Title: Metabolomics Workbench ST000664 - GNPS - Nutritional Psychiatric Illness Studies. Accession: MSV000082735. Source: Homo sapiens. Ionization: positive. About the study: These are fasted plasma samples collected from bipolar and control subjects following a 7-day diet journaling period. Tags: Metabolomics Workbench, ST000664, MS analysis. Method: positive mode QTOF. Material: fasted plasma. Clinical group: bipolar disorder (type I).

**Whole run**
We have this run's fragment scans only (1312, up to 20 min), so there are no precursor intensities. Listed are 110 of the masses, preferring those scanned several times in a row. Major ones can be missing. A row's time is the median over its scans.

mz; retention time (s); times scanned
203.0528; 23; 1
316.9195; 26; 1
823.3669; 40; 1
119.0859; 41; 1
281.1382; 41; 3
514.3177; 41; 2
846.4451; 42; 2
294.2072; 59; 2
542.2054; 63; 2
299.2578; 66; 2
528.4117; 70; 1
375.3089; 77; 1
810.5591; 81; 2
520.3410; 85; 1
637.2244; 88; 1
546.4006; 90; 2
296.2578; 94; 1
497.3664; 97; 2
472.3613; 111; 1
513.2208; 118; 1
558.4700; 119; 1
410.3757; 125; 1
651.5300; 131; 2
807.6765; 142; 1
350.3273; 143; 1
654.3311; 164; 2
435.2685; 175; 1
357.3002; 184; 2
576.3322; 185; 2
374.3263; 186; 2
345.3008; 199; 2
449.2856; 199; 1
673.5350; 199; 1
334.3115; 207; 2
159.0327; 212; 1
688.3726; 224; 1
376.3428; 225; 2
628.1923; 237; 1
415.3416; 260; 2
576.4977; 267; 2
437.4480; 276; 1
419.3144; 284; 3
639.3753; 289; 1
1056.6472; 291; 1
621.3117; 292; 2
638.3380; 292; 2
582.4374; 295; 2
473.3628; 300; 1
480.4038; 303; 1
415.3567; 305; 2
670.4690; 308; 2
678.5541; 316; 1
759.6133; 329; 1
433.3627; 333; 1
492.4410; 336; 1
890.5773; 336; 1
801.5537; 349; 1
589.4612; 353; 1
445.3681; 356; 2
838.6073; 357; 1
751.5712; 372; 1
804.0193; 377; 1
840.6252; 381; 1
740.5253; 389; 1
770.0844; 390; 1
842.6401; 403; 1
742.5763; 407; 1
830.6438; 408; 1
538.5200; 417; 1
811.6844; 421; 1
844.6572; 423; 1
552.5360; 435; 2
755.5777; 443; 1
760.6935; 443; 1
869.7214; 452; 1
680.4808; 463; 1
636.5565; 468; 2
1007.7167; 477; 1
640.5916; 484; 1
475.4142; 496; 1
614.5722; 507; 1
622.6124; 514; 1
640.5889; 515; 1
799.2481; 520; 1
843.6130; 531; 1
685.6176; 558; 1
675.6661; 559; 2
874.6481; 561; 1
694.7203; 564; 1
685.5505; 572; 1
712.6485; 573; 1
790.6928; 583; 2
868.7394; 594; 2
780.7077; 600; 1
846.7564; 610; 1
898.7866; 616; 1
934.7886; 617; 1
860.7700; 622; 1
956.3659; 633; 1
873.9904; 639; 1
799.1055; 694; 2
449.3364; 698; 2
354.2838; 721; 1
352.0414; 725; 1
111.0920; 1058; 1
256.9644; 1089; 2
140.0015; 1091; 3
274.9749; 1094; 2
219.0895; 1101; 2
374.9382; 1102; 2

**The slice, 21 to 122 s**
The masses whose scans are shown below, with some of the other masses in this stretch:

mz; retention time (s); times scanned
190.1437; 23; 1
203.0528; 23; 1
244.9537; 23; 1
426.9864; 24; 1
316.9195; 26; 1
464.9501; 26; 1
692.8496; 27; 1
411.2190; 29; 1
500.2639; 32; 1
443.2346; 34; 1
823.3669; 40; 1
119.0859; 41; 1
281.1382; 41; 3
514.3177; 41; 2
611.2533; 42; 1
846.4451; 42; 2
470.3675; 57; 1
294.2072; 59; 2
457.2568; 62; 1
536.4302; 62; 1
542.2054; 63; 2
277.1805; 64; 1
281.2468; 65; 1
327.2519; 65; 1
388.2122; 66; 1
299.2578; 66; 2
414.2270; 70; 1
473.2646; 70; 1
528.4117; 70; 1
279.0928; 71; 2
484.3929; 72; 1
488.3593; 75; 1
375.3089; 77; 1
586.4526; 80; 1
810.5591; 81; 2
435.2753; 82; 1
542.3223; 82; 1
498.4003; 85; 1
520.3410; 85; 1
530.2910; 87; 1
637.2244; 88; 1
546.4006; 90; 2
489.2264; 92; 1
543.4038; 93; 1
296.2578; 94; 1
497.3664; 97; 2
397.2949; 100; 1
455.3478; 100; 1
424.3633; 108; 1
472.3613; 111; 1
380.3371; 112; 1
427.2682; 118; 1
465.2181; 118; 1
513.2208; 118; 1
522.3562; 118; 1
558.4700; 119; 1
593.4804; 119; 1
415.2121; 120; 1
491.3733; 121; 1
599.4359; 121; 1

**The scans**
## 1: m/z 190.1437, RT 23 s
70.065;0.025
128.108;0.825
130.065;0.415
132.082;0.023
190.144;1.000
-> Ion formula probably C9H20NO3+. (p = 0.88).
Peak formulas, by exact mass:
- 190.144 precursor
- 128.108 C7H14NO+ loss of C2H6O2

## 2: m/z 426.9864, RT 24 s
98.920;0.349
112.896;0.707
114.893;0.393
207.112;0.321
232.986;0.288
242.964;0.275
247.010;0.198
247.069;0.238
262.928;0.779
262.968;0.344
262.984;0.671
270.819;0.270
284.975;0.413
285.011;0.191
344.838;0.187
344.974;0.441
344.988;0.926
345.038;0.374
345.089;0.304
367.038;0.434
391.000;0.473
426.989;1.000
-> Reads as inorganic or metal-containing ion. (p = 0.65)

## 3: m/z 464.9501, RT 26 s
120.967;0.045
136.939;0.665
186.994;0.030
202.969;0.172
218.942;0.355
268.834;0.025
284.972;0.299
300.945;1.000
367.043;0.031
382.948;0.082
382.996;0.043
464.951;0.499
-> Reads as inorganic or metal-containing ion. (p = 0.80)

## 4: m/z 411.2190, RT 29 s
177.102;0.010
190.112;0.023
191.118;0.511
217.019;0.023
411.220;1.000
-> [M+H]+ of C23H27FN4O2; best candidate, uncertain: Risperidone, Cc1nc2n(c(=O)c1CCN1CCC(c3noc4cc(F)ccc34)CC1)CCCC2. (p = 0.62). Class: Pyridopyrimidines.
Peak formulas, by exact mass:
- 411.220 precursor
- 191.118 C11H15N2O+
Ranked candidates for C23H27FN4O2 [M+H]+:
- Risperidone, Cc1nc2n(c(=O)c1CCN1CCC(c3noc4cc(F)ccc34)CC1)CCCC2 (0.62)
- Cc1nc2n(c(=O)c1CCN1CCC(c3noc4ccc(F)cc34)CC1)CCCC2 (0.08)
- not listed (0.30)

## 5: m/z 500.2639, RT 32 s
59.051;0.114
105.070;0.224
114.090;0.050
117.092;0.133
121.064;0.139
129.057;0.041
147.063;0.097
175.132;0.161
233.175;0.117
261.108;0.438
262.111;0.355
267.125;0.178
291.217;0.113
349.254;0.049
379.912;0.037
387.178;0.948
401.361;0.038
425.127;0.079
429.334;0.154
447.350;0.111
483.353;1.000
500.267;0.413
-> By mass alone: 117.092 C6H13O2+, 105.070 C8H9+.

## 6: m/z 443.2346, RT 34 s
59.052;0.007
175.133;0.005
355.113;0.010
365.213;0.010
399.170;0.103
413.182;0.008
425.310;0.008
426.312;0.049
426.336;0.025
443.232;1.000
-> The ion is C28H31N2O3+. (p = 1.00). Class: Benzopyrans.
Peak formulas, by exact mass:
- 443.232 precursor
- 399.170 C25H23N2O3+ loss of C3H8
- 365.213 C24H29O3+ loss of C4H2N2
- 175.133 C9H19O3+

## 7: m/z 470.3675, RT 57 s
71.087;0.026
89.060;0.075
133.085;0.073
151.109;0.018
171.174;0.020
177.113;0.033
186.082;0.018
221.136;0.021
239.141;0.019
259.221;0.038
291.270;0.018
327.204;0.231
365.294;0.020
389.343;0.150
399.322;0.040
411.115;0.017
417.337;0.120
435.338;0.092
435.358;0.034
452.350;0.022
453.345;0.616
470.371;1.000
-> Likely formula C23H48O8 ([M+NH4]+, ion C23H52NO8+). (p = 0.94). Class: Organooxygen compounds.
Peak formulas, by exact mass:
- 470.371 precursor
- 453.345 C23H49O8+ loss of NH3
- 327.204 C14H31O8+
- 177.113 C8H17O4+
- 133.085 C6H13O3+
- 89.060 C4H9O2+
Ranked candidates for C23H48O8 [M+NH4]+:
- CCCCCCCCCOCCOCCOCCOCCOCCOCCOCCO (0.45)
- not listed (0.55)

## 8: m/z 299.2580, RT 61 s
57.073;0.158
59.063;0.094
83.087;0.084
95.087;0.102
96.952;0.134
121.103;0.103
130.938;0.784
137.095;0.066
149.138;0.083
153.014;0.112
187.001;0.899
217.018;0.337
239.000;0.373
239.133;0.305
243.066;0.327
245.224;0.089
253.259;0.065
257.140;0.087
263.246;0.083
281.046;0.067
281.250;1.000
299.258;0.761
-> Ion formula probably C18H35O3+.

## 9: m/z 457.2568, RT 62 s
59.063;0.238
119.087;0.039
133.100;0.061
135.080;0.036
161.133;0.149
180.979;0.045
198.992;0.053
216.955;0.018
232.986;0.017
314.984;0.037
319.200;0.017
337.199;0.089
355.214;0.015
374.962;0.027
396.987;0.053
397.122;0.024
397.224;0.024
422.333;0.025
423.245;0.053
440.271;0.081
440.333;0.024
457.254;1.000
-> By mass alone: 161.133 C12H17+, 119.087 C9H11+.

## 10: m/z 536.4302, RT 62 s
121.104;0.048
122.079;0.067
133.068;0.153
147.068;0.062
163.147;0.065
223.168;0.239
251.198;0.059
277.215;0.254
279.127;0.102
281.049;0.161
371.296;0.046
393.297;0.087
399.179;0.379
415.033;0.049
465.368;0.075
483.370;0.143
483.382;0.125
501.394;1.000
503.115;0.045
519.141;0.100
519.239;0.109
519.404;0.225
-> Mass differences fit NH3 to 519.404, H2O + NH3 to 501.394.

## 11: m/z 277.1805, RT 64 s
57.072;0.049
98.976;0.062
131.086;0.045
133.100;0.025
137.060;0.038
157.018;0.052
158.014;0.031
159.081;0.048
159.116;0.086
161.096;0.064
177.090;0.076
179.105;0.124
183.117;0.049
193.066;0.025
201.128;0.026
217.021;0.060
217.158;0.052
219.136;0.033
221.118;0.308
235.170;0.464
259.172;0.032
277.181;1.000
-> Likely formula C17H24O3 ([M+H]+, ion C17H25O3+). (p = 0.82).
Peak formulas, by exact mass:
- 277.181 precursor
- 235.170 C15H23O2+ loss of C2H2O
- 221.118 C13H17O3+ loss of C4H8
- 217.158 C15H21O+ loss of C2H4O2
- 201.128 C14H17O+ loss of C3H8O2
- 183.117 C14H15+
- 161.096 C11H13O+
- 159.081 C11H11O+
- 137.060 C8H9O2+
- 131.086 C10H11+
Ranked candidates for C17H24O3 [M+H]+:
- (2,6-ditert-butyl-4-formylphenyl) acetate, CC(=O)Oc1c(C(C)(C)C)cc(C=O)cc1C(C)(C)C (0.08)
- 1-(3,5-ditert-butyl-4-hydroxyphenyl)propane-1,2-dione, CC(=O)C(=O)c1cc(C(C)(C)C)c(O)c(C(C)(C)C)c1 (0.06)
- not listed (0.86)

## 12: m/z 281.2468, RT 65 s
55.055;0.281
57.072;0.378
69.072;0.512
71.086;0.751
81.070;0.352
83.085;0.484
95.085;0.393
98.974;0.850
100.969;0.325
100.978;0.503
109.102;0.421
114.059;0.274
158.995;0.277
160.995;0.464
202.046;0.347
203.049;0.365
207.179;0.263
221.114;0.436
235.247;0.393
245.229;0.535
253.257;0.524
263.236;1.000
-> Mass differences fit H2O to 263.236. By mass alone: 109.102 C8H13+, 95.085 C7H11+, 83.085 C6H11+, 81.070 C6H9+, 71.086 C5H11+, 55.055 C4H7+.

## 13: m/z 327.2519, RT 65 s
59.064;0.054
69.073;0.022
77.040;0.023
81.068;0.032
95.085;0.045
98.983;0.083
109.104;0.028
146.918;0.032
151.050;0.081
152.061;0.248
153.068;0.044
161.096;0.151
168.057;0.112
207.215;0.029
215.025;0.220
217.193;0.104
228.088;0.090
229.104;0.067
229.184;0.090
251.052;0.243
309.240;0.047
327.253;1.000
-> Ion formula probably C19H35O4+. The call may need more than this one scan.

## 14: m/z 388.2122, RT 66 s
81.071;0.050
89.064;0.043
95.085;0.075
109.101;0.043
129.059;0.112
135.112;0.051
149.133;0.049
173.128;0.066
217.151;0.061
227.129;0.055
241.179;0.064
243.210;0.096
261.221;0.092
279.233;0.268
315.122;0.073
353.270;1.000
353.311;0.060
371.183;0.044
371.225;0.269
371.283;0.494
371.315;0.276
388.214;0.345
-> By mass alone: 135.112 C5H15N2O2+, 95.085 C7H11+, 81.071 C6H9+.

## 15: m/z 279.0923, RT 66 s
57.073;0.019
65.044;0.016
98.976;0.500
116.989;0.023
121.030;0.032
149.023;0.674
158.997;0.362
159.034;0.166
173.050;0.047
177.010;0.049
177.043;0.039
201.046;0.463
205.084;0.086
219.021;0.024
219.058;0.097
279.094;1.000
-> The ion is C18H16OP+. Some main peaks are unassigned, so the spectrum may be mixed.

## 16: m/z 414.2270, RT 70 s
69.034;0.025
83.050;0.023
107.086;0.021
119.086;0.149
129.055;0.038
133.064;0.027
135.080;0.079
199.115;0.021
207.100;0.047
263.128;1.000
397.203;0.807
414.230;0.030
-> Likely formula C24H28O5 ([M+NH4]+, ion C24H32NO5+). (p = 0.85).
Peak formulas, by exact mass:
- 414.230 precursor
- 397.203 C24H29O5+ loss of NH3
- 263.128 C15H19O4+
- 135.080 C9H11O+
- 119.086 C9H11+

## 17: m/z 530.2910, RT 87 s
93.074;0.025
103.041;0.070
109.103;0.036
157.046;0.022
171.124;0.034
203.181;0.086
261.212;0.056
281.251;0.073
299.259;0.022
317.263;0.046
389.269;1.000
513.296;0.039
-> The ion is C26H45NO8P+. (p = 0.97).
Peak formulas, by exact mass:
- 389.269 C24H37O4+

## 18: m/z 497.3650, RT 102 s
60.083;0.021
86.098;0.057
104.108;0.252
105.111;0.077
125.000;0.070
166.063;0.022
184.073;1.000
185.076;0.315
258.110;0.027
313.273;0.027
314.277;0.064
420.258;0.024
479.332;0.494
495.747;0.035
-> By mass alone: 104.108 C5H14NO+, 86.098 C5H12N+. Possible markers: 104.108 (choline).

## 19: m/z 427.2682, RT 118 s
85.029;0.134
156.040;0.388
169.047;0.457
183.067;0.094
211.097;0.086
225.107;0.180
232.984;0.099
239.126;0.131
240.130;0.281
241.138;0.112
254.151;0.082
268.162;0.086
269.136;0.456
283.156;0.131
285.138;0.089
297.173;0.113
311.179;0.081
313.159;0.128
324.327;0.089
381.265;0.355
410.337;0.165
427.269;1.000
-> Ion formula probably C21H40NaO7+. This scan alone may not settle the call.

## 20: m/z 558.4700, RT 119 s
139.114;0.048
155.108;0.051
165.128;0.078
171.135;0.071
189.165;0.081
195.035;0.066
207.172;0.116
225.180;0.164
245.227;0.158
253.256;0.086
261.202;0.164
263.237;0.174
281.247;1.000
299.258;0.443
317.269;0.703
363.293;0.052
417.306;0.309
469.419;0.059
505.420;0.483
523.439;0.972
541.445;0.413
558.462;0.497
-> Ion formula probably C32H64NO6+. (p = 0.89).
Peak formulas, by exact mass:
- 541.445 C32H61O6+ loss of NH3
- 523.439 C32H59O5+ loss of H2O + NH3
- 317.269 C18H37O4+
- 299.258 C18H35O3+
- 281.247 C18H33O2+
- 263.237 C18H31O+
- 245.227 C18H29+
- 189.165 C14H21+
- 165.128 C11H17O+
- 155.108 C9H15O2+

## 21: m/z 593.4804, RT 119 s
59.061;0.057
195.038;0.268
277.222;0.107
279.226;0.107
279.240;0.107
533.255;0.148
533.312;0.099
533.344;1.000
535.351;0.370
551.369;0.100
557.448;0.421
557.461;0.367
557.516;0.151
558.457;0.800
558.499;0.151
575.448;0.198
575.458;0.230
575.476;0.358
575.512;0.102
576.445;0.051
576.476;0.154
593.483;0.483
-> The ion is C36H65O6+. This scan alone may not settle the call.

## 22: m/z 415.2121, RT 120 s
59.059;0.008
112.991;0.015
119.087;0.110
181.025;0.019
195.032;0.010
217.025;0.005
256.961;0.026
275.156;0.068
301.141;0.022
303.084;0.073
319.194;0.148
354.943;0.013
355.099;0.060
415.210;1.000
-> Ion formula probably C22H32NaO6+. This scan alone may not settle the call.

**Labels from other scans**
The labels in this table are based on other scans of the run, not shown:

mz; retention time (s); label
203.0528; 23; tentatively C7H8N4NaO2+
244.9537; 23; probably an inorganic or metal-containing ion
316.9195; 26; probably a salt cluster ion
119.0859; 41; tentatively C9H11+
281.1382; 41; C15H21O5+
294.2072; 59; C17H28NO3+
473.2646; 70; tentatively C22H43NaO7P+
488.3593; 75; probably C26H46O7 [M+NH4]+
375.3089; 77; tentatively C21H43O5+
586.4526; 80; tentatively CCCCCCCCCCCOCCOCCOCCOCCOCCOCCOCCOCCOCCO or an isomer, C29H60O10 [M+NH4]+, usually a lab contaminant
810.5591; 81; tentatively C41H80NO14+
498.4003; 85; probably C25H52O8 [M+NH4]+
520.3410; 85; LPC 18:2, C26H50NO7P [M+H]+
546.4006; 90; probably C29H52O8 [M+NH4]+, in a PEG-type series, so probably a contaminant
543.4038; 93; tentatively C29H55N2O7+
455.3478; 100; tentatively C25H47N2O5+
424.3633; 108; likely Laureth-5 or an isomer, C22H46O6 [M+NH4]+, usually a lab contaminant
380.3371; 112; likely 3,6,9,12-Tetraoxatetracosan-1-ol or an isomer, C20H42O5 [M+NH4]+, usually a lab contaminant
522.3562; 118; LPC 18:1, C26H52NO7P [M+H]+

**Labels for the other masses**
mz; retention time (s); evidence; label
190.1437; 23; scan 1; tentatively C9H20NO3+
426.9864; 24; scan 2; probably an inorganic or metal-containing ion
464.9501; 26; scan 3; probably an inorganic or metal-containing ion
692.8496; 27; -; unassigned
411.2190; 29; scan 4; tentatively Risperidone, C23H27FN4O2 [M+H]+
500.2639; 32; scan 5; unassigned
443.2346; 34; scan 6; C28H31N2O3+
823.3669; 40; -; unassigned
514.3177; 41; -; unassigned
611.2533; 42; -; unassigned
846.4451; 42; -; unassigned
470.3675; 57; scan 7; probably C23H48O8 [M+NH4]+
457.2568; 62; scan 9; unassigned
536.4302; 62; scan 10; unassigned
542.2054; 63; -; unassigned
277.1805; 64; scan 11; probably C17H24O3 [M+H]+
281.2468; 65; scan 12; unassigned
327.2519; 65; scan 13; tentatively C19H35O4+
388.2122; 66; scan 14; unassigned
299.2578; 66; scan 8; tentatively C18H35O3+
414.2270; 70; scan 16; probably C24H28O5 [M+NH4]+
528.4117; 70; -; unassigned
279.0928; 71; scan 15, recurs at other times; probably C18H16OP+ (the spectrum may be mixed) (perhaps background, or a peak's tail)
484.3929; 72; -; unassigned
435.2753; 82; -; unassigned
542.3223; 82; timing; probably [M+Na]+ of the molecule that gives 520.3410 (LPC 18:2)
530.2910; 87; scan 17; C26H45NO8P+
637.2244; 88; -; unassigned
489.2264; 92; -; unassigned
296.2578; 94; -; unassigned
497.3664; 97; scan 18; unassigned
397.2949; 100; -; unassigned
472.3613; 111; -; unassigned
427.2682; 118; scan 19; tentatively C21H40NaO7+
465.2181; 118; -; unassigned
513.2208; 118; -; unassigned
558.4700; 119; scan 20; tentatively C32H64NO6+
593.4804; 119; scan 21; probably C36H65O6+
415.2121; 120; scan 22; tentatively C22H32NaO6+
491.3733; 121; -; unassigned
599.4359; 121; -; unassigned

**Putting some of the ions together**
- At 85 s, 2 masses probably come from one molecule, LPC 18:2 (C26H50NO7P): 520.3410 [M+H]+ and 542.3223 [M+Na]+.